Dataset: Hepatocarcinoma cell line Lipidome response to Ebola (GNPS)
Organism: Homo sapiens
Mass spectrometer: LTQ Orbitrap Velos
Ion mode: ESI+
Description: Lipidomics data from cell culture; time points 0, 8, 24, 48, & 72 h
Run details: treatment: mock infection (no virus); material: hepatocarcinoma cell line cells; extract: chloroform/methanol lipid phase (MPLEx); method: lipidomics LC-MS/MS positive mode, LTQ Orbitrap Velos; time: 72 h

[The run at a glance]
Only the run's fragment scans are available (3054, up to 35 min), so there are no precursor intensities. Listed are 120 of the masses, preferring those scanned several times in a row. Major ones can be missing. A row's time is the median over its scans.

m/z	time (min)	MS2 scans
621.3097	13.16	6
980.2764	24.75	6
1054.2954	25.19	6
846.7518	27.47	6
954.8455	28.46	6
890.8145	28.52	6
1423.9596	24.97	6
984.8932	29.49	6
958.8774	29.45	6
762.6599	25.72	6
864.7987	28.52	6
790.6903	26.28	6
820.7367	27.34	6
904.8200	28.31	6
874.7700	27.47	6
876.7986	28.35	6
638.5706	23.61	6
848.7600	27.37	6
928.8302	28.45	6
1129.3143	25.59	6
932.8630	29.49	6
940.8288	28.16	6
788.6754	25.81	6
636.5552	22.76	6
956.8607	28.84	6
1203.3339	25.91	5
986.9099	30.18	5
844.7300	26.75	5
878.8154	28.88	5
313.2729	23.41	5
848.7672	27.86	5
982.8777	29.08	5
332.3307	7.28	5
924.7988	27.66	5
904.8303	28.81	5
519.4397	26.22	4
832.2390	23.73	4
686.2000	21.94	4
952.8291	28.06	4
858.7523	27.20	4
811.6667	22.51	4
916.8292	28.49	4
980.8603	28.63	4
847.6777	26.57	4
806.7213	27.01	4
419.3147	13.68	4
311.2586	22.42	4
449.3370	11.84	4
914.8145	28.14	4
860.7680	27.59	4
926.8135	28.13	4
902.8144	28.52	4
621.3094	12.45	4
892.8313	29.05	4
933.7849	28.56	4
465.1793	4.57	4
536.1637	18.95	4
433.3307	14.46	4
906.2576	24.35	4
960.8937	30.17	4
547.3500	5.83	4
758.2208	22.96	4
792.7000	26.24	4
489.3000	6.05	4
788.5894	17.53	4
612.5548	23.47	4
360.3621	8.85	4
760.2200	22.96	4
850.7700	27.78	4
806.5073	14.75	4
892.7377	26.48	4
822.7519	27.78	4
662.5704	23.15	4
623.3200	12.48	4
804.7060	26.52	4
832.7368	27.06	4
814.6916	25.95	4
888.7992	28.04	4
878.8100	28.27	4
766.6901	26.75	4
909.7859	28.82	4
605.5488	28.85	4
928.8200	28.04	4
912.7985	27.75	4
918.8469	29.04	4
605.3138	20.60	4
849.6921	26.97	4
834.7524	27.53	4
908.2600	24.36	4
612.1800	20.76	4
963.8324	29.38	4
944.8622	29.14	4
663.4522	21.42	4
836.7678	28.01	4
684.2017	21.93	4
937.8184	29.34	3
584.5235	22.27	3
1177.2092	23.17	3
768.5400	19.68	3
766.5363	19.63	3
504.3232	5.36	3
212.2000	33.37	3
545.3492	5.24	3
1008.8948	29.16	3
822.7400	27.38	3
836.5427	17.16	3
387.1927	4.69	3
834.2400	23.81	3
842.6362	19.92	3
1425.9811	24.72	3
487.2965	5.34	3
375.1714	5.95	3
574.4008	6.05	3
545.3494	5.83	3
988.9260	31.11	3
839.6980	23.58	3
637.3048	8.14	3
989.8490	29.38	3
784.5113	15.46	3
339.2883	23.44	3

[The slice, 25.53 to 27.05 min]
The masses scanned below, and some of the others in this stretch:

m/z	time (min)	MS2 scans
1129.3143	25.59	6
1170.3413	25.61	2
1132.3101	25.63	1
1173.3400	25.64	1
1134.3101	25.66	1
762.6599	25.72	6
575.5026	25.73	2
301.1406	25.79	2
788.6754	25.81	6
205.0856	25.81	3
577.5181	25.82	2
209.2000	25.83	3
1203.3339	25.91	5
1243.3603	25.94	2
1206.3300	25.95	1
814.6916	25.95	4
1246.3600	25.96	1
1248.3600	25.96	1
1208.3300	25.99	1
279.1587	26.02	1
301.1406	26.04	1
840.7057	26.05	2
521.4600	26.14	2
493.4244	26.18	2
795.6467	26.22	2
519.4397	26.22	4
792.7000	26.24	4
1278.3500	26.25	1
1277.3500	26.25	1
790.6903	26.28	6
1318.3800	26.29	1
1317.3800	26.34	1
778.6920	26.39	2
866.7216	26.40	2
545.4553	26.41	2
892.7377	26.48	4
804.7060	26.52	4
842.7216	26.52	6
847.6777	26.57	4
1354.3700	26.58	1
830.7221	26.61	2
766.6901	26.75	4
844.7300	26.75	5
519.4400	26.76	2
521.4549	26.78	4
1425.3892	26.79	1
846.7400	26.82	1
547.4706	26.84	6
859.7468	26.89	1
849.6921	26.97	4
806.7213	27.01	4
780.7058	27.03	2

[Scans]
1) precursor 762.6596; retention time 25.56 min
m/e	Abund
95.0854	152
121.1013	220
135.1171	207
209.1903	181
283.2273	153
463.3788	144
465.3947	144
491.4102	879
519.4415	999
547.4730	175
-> triacylglycerol; TG 44:3; C47H84O6; [M+NH4]+.
Annotated peaks: 95.0854 C7H11+ | 121.1013 C9H13+ | 135.1171 C10H15+ | 209.1903 C14H25O+ | 283.2273 C17H31O3+ | 463.3788 C29H51O4+ | 465.3947 C29H53O4+ | 491.4102 C31H55O4+ | 519.4415 C33H59O4+ | 547.4730 C35H63O4+

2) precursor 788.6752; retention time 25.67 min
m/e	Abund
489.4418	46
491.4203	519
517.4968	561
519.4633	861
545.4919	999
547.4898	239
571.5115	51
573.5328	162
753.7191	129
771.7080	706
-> Ion formula probably C49H90NO6+.
Annotated peaks: 517.4968 C35H65O2+ | 519.4633 C30H63O6+ | 545.4919 C36H65O3+

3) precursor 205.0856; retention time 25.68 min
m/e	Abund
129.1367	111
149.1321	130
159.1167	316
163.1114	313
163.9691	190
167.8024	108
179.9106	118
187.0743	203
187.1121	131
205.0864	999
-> Ion formula probably C12H13O3+. This scan alone may not settle the call.

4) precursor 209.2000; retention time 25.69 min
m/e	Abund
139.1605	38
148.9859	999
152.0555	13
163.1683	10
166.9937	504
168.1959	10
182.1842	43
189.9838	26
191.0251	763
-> Ion formula probably C13H25N2+. This scan alone may not settle the call. Much of the strong signal is not assigned to this ion.

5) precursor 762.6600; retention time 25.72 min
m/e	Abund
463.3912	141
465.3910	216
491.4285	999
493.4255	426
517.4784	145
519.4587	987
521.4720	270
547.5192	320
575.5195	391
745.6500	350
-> Ion formula probably C47H88NO6+.

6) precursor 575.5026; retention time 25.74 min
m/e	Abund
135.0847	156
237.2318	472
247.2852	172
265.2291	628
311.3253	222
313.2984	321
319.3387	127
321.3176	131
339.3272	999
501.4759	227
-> Ion formula probably C37H67O4+.

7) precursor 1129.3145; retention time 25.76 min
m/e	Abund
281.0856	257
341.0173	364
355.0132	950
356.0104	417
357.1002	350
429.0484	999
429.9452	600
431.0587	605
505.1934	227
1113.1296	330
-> Reads as siloxane background ion. This scan alone may not settle the call.

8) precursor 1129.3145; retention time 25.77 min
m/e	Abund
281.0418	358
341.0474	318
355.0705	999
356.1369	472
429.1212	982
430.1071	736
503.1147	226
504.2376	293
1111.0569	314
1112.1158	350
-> Reads as siloxane background ion. This scan alone may not settle the call.

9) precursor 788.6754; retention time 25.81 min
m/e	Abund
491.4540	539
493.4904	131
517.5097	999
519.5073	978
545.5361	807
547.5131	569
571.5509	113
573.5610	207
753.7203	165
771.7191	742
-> Ion formula C49H90NO6+; adduct and structure open. This scan alone may not settle the call.

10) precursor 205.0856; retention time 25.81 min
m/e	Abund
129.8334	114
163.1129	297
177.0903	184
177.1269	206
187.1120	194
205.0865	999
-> Ion formula probably C12H13O3+. This scan alone may not settle the call.

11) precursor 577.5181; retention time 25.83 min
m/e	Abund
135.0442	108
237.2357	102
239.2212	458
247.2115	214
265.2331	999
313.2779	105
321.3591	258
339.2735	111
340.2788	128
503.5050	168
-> Ion formula C37H69O4+; adduct and structure open. This scan alone may not settle the call.

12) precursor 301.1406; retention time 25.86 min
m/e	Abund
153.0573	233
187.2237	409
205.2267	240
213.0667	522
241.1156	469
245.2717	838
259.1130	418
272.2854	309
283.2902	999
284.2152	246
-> Ion formula probably C16H22NaO4+. Much of the strong signal is not assigned to this ion.

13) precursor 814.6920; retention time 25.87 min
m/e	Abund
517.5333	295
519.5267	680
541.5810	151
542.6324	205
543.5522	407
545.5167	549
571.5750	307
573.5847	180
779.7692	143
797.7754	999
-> Ion formula probably C51H92NO6+. This scan alone may not settle the call.

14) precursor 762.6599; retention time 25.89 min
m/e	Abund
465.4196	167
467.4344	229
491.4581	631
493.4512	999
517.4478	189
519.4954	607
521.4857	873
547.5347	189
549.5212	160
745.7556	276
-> Ion formula C47H88NO6+; adduct and structure open. This scan alone may not settle the call.

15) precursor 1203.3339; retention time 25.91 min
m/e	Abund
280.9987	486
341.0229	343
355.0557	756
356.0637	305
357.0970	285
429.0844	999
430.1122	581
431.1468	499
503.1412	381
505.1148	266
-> Reads as siloxane background ion. This scan alone may not settle the call.

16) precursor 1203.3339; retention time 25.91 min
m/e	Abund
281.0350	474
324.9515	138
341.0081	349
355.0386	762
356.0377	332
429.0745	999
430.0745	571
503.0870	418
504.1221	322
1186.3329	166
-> Reads as siloxane background ion. This scan alone may not settle the call.

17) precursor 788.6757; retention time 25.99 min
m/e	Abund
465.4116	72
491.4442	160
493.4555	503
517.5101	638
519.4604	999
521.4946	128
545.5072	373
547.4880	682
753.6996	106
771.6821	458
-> Ion formula probably C49H90NO6+.

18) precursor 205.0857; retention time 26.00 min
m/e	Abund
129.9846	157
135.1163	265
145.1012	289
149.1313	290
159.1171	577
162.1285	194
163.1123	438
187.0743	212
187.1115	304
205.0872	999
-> Ion formula probably C12H13O3+. This scan alone may not settle the call.

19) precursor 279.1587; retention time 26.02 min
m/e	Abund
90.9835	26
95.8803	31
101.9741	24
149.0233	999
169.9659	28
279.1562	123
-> Likely formula C16H22O4 ([M+H]+, ion C16H23O4+). Class: Benzene and substituted derivatives.
Annotated peaks: 149.0233 C8H5O3+ | 279.1562 C16H23O4+ precursor
Candidates for C16H22O4 [M+H]+, with the chance of each: Dibutyl phthalate, CCCCOC(=O)c1ccccc1C(=O)OCCCC (27%) | Diisobutyl phthalate, CC(C)COC(=O)c1ccccc1C(=O)OCC(C)C (7%) | Octyl hydrogen phthalate, CCCCCCCCOC(=O)c1ccccc1C(=O)O (6%) | other (60%)

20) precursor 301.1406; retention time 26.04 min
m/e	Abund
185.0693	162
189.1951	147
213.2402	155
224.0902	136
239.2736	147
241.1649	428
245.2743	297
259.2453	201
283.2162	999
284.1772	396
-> Ion formula C16H22NaO4+; adduct and structure open. Another ion of the same compound would help confirm this. Much of the strong signal is not assigned to this ion.

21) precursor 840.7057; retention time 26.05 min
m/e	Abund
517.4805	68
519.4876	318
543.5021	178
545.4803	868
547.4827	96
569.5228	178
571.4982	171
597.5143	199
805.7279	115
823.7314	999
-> Ion formula probably C53H94NO6+.

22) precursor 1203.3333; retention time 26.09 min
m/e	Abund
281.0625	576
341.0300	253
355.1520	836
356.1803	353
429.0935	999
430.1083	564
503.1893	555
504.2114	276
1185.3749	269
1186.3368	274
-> Reads as siloxane background ion. This scan alone may not settle the call.

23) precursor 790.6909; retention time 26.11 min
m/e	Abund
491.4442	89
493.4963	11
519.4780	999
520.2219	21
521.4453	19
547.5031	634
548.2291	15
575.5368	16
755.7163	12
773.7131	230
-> Likely formula C49H88O6 ([M+NH4]+, ion C49H92NO6+). Class: Glycerolipids. This scan alone may not settle the call.
Annotated peaks: 491.4442 C32H59O3+ | 519.4780 C34H63O3+

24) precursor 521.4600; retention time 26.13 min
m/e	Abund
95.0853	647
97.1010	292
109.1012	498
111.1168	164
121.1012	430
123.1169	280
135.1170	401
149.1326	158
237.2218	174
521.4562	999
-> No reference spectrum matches. No confident formula. Small ions: 149.1326 C11H17+, 135.1170 C10H15+, 123.1169 C9H15+, 121.1012 C9H13+, 111.1168 C8H15+, 109.1012 C8H13+, 97.1010 C7H13+, 95.0853 C7H11+.

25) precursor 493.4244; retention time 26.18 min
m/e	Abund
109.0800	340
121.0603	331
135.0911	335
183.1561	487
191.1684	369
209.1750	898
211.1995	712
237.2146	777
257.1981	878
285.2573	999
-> Ion formula C31H57O4+; adduct and structure open. This scan alone may not settle the call. Much of the strong signal is not assigned to this ion.

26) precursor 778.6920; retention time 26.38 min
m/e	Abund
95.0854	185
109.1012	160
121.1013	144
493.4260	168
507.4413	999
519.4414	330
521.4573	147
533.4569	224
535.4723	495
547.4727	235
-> Lipid: TG 45:2 (C48H88O6, [M+NH4]+).
Annotated peaks: 95.0854 C7H11+ | 109.1012 C8H13+ | 121.1013 C9H13+ | 493.4260 C31H57O4+ | 507.4413 C32H59O4+ | 519.4414 C33H59O4+ | 521.4573 C33H61O4+ | 533.4569 C34H61O4+ | 535.4723 C34H63O4+ | 547.4727 C35H63O4+

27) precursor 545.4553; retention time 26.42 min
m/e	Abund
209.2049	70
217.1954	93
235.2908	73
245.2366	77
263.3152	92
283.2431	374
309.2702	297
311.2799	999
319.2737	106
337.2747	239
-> Ion formula C35H61O4+; adduct and structure open. This scan alone may not settle the call. Much of the strong signal is not assigned to this ion.

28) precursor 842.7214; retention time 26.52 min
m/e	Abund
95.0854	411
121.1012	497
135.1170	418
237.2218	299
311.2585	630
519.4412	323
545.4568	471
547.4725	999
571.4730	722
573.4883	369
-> [M+NH4]+ of TG 50:5, C53H92O6 (rule-based lipid annotation).
Annotated peaks: 95.0854 C7H11+ | 121.1012 C9H13+ | 135.1170 C10H15+ | 237.2218 C16H29O+ | 311.2585 C19H35O3+ | 519.4412 C33H59O4+ | 545.4568 C35H61O4+ | 547.4725 C35H63O4+ | 571.4730 C37H63O4+ | 573.4883 C37H65O4+

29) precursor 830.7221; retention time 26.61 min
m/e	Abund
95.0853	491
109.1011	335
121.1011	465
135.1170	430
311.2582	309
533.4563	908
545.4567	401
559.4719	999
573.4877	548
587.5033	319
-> [M+NH4]+ of TG 49:4, C52H92O6 (rule-based lipid annotation).
Annotated peaks: 95.0853 C7H11+ | 109.1011 C8H13+ | 121.1011 C9H13+ | 135.1170 C10H15+ | 311.2582 C19H35O3+ | 533.4563 C34H61O4+ | 545.4567 C35H61O4+ | 559.4719 C36H63O4+ | 573.4877 C37H65O4+ | 587.5033 C38H67O4+

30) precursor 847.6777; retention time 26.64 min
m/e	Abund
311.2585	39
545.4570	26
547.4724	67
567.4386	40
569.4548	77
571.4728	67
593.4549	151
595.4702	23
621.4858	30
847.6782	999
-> Comes out with scan 28, and together they fit one molecule, C53H92O6, as [M+NH4]+ there and [M+Na]+ here. That would make the ion C53H92NaO6+.
Annotated peaks: 311.2585 C19H35O3+ | 545.4570 C35H61O4+ | 547.4724 C35H63O4+ | 571.4728 C37H63O4+ | 847.6782 C53H92NaO6+ precursor

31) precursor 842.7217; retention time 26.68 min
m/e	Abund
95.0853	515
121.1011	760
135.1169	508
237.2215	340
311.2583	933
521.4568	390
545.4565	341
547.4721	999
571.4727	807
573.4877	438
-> Lipid: TG 50:5 (C53H92O6, [M+NH4]+).
Annotated peaks: 95.0853 C7H11+ | 121.1011 C9H13+ | 135.1169 C10H15+ | 237.2215 C16H29O+ | 311.2583 C19H35O3+ | 521.4568 C33H61O4+ | 545.4565 C35H61O4+ | 547.4721 C35H63O4+ | 571.4727 C37H63O4+ | 573.4877 C37H65O4+

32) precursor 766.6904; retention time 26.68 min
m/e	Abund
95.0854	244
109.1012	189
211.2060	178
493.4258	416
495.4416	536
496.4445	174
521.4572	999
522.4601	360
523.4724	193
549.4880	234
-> [M+NH4]+ of TG 44:1, C47H88O6 (rule-based lipid annotation).
Annotated peaks: 95.0854 C7H11+ | 109.1012 C8H13+ | 211.2060 C14H27O+ | 493.4258 C31H57O4+ | 495.4416 C31H59O4+ | 521.4572 C33H61O4+ | 523.4724 C33H63O4+ | 549.4880 C35H65O4+

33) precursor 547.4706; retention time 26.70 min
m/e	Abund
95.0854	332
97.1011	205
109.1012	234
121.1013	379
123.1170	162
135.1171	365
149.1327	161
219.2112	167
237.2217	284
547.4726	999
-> Ion formula C35H63O4+; adduct and structure open. Class: Glycerolipids.
Annotated peaks: 95.0854 C7H11+ | 97.1011 C7H13+ | 109.1012 C8H13+ | 121.1013 C9H13+ | 123.1170 C9H15+ | 135.1171 C10H15+ | 149.1327 C11H17+ | 219.2112 C16H27+ | 237.2217 C16H29O+ | 547.4726 C35H63O4+ precursor

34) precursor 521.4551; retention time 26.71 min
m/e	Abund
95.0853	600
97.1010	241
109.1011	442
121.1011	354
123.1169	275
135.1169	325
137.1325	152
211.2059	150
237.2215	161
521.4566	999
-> Ion formula C33H61O4+; adduct and structure open.
Annotated peaks: 95.0853 C7H11+ | 97.1010 C7H13+ | 109.1011 C8H13+ | 121.1011 C9H13+ | 123.1169 C9H15+ | 135.1169 C10H15+ | 137.1325 C10H17+ | 211.2059 C14H27O+ | 237.2215 C16H29O+ | 521.4566 C33H61O4+ precursor

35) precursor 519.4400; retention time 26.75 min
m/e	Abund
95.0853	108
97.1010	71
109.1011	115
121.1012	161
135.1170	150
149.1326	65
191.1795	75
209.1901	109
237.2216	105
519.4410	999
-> Ion formula C33H59O4+; adduct and structure open.
Annotated peaks: 95.0853 C7H11+ | 97.1010 C7H13+ | 109.1011 C8H13+ | 121.1012 C9H13+ | 135.1170 C10H15+ | 149.1326 C11H17+ | 191.1795 C14H23+ | 209.1901 C14H25O+ | 237.2216 C16H29O+ | 519.4410 C33H59O4+ precursor

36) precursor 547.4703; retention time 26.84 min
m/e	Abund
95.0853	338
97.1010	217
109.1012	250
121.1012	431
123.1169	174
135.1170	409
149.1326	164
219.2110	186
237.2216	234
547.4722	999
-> Ion formula C35H63O4+; adduct and structure open. Class: Glycerolipids.
Annotated peaks: 95.0853 C7H11+ | 97.1010 C7H13+ | 109.1012 C8H13+ | 121.1012 C9H13+ | 123.1169 C9H15+ | 135.1170 C10H15+ | 149.1326 C11H17+ | 219.2110 C16H27+ | 237.2216 C16H29O+ | 547.4722 C35H63O4+ precursor

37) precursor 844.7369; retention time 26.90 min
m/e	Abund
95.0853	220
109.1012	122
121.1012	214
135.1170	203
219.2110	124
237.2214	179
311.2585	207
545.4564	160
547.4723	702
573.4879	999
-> Level 3: TG 50:4 | C53H94O6 | [M+NH4]+.
Annotated peaks: 95.0853 C7H11+ | 109.1012 C8H13+ | 121.1012 C9H13+ | 135.1170 C10H15+ | 219.2110 C16H27+ | 237.2214 C16H29O+ | 311.2585 C19H35O3+ | 545.4564 C35H61O4+ | 547.4723 C35H63O4+ | 573.4879 C37H65O4+

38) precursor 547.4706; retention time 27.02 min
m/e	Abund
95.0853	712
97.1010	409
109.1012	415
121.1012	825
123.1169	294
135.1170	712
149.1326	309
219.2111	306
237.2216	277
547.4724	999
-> Ion formula C35H63O4+; adduct and structure open. Class: Glycerolipids.
Annotated peaks: 95.0853 C7H11+ | 97.1010 C7H13+ | 109.1012 C8H13+ | 121.1012 C9H13+ | 123.1169 C9H15+ | 135.1170 C10H15+ | 149.1326 C11H17+ | 219.2111 C16H27+ | 237.2216 C16H29O+ | 547.4724 C35H63O4+ precursor

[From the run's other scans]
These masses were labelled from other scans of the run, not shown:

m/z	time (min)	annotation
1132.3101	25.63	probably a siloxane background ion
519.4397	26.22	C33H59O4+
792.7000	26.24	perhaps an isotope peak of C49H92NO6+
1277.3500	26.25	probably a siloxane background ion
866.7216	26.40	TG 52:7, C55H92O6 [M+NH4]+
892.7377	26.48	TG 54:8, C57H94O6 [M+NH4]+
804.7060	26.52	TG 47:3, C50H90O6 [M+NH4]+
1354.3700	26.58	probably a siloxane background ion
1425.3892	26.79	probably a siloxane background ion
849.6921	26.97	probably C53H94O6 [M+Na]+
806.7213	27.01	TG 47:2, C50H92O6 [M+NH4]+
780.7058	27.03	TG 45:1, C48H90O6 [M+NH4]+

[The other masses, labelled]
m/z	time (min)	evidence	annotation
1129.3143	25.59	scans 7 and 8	probably a siloxane background ion
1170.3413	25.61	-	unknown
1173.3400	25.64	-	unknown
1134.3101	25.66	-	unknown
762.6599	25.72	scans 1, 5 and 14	TG 44:3, C47H84O6 [M+NH4]+
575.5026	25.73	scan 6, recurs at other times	tentatively C37H67O4+ (perhaps background, or a peak's tail)
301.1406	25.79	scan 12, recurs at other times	tentatively C16H22NaO4+ (the spectrum may be mixed) (perhaps background, or a peak's tail)
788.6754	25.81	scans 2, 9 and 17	tentatively C49H90NO6+
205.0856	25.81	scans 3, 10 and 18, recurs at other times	tentatively C12H13O3+ (perhaps background, or a peak's tail)
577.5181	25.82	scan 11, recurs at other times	probably C37H69O4+ (perhaps background, or a peak's tail)
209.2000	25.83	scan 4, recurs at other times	tentatively C13H25N2+ (the spectrum may be mixed) (perhaps background, or a peak's tail)
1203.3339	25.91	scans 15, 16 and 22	probably a siloxane background ion
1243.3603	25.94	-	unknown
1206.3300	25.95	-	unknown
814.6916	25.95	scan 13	tentatively C51H92NO6+
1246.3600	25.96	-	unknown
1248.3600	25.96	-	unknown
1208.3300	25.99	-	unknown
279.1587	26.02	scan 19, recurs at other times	probably C16H22O4 [M+H]+ (perhaps background, or a peak's tail)
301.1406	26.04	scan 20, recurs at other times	probably C16H22NaO4+ (the spectrum may be mixed) (perhaps background, or a peak's tail)
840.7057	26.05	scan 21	tentatively C53H94NO6+
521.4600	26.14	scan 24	unknown
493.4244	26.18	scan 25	probably C31H57O4+ (the spectrum may be mixed)
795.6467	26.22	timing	probably [M+Na]+ of the molecule that gives 790.6903 (C49H88O6)
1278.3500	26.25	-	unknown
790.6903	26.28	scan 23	probably C49H88O6 [M+NH4]+
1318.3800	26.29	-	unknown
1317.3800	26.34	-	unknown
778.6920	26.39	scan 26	TG 45:2, C48H88O6 [M+NH4]+
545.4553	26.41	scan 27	probably C35H61O4+ (the spectrum may be mixed)
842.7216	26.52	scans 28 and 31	TG 50:5, C53H92O6 [M+NH4]+
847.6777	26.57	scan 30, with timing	probably [M+Na]+ of the molecule that gives 842.7216 (TG 50:5)
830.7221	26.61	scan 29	TG 49:4, C52H92O6 [M+NH4]+
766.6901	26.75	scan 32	TG 44:1, C47H88O6 [M+NH4]+
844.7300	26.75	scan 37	TG 50:4, C53H94O6 [M+NH4]+
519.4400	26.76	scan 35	C33H59O4+
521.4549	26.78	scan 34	C33H61O4+
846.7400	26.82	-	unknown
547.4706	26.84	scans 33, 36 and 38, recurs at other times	C35H63O4+ (perhaps background, or a peak's tail)
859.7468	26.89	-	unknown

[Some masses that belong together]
- At 26.28 min, 2 masses probably come from one molecule, C49H88O6: 790.6903 [M+NH4]+ and 795.6467 [M+Na]+.
- At 26.52 min, 2 masses probably come from one molecule, TG 50:5 (C53H92O6): 842.7216 [M+NH4]+ and 847.6777 [M+Na]+.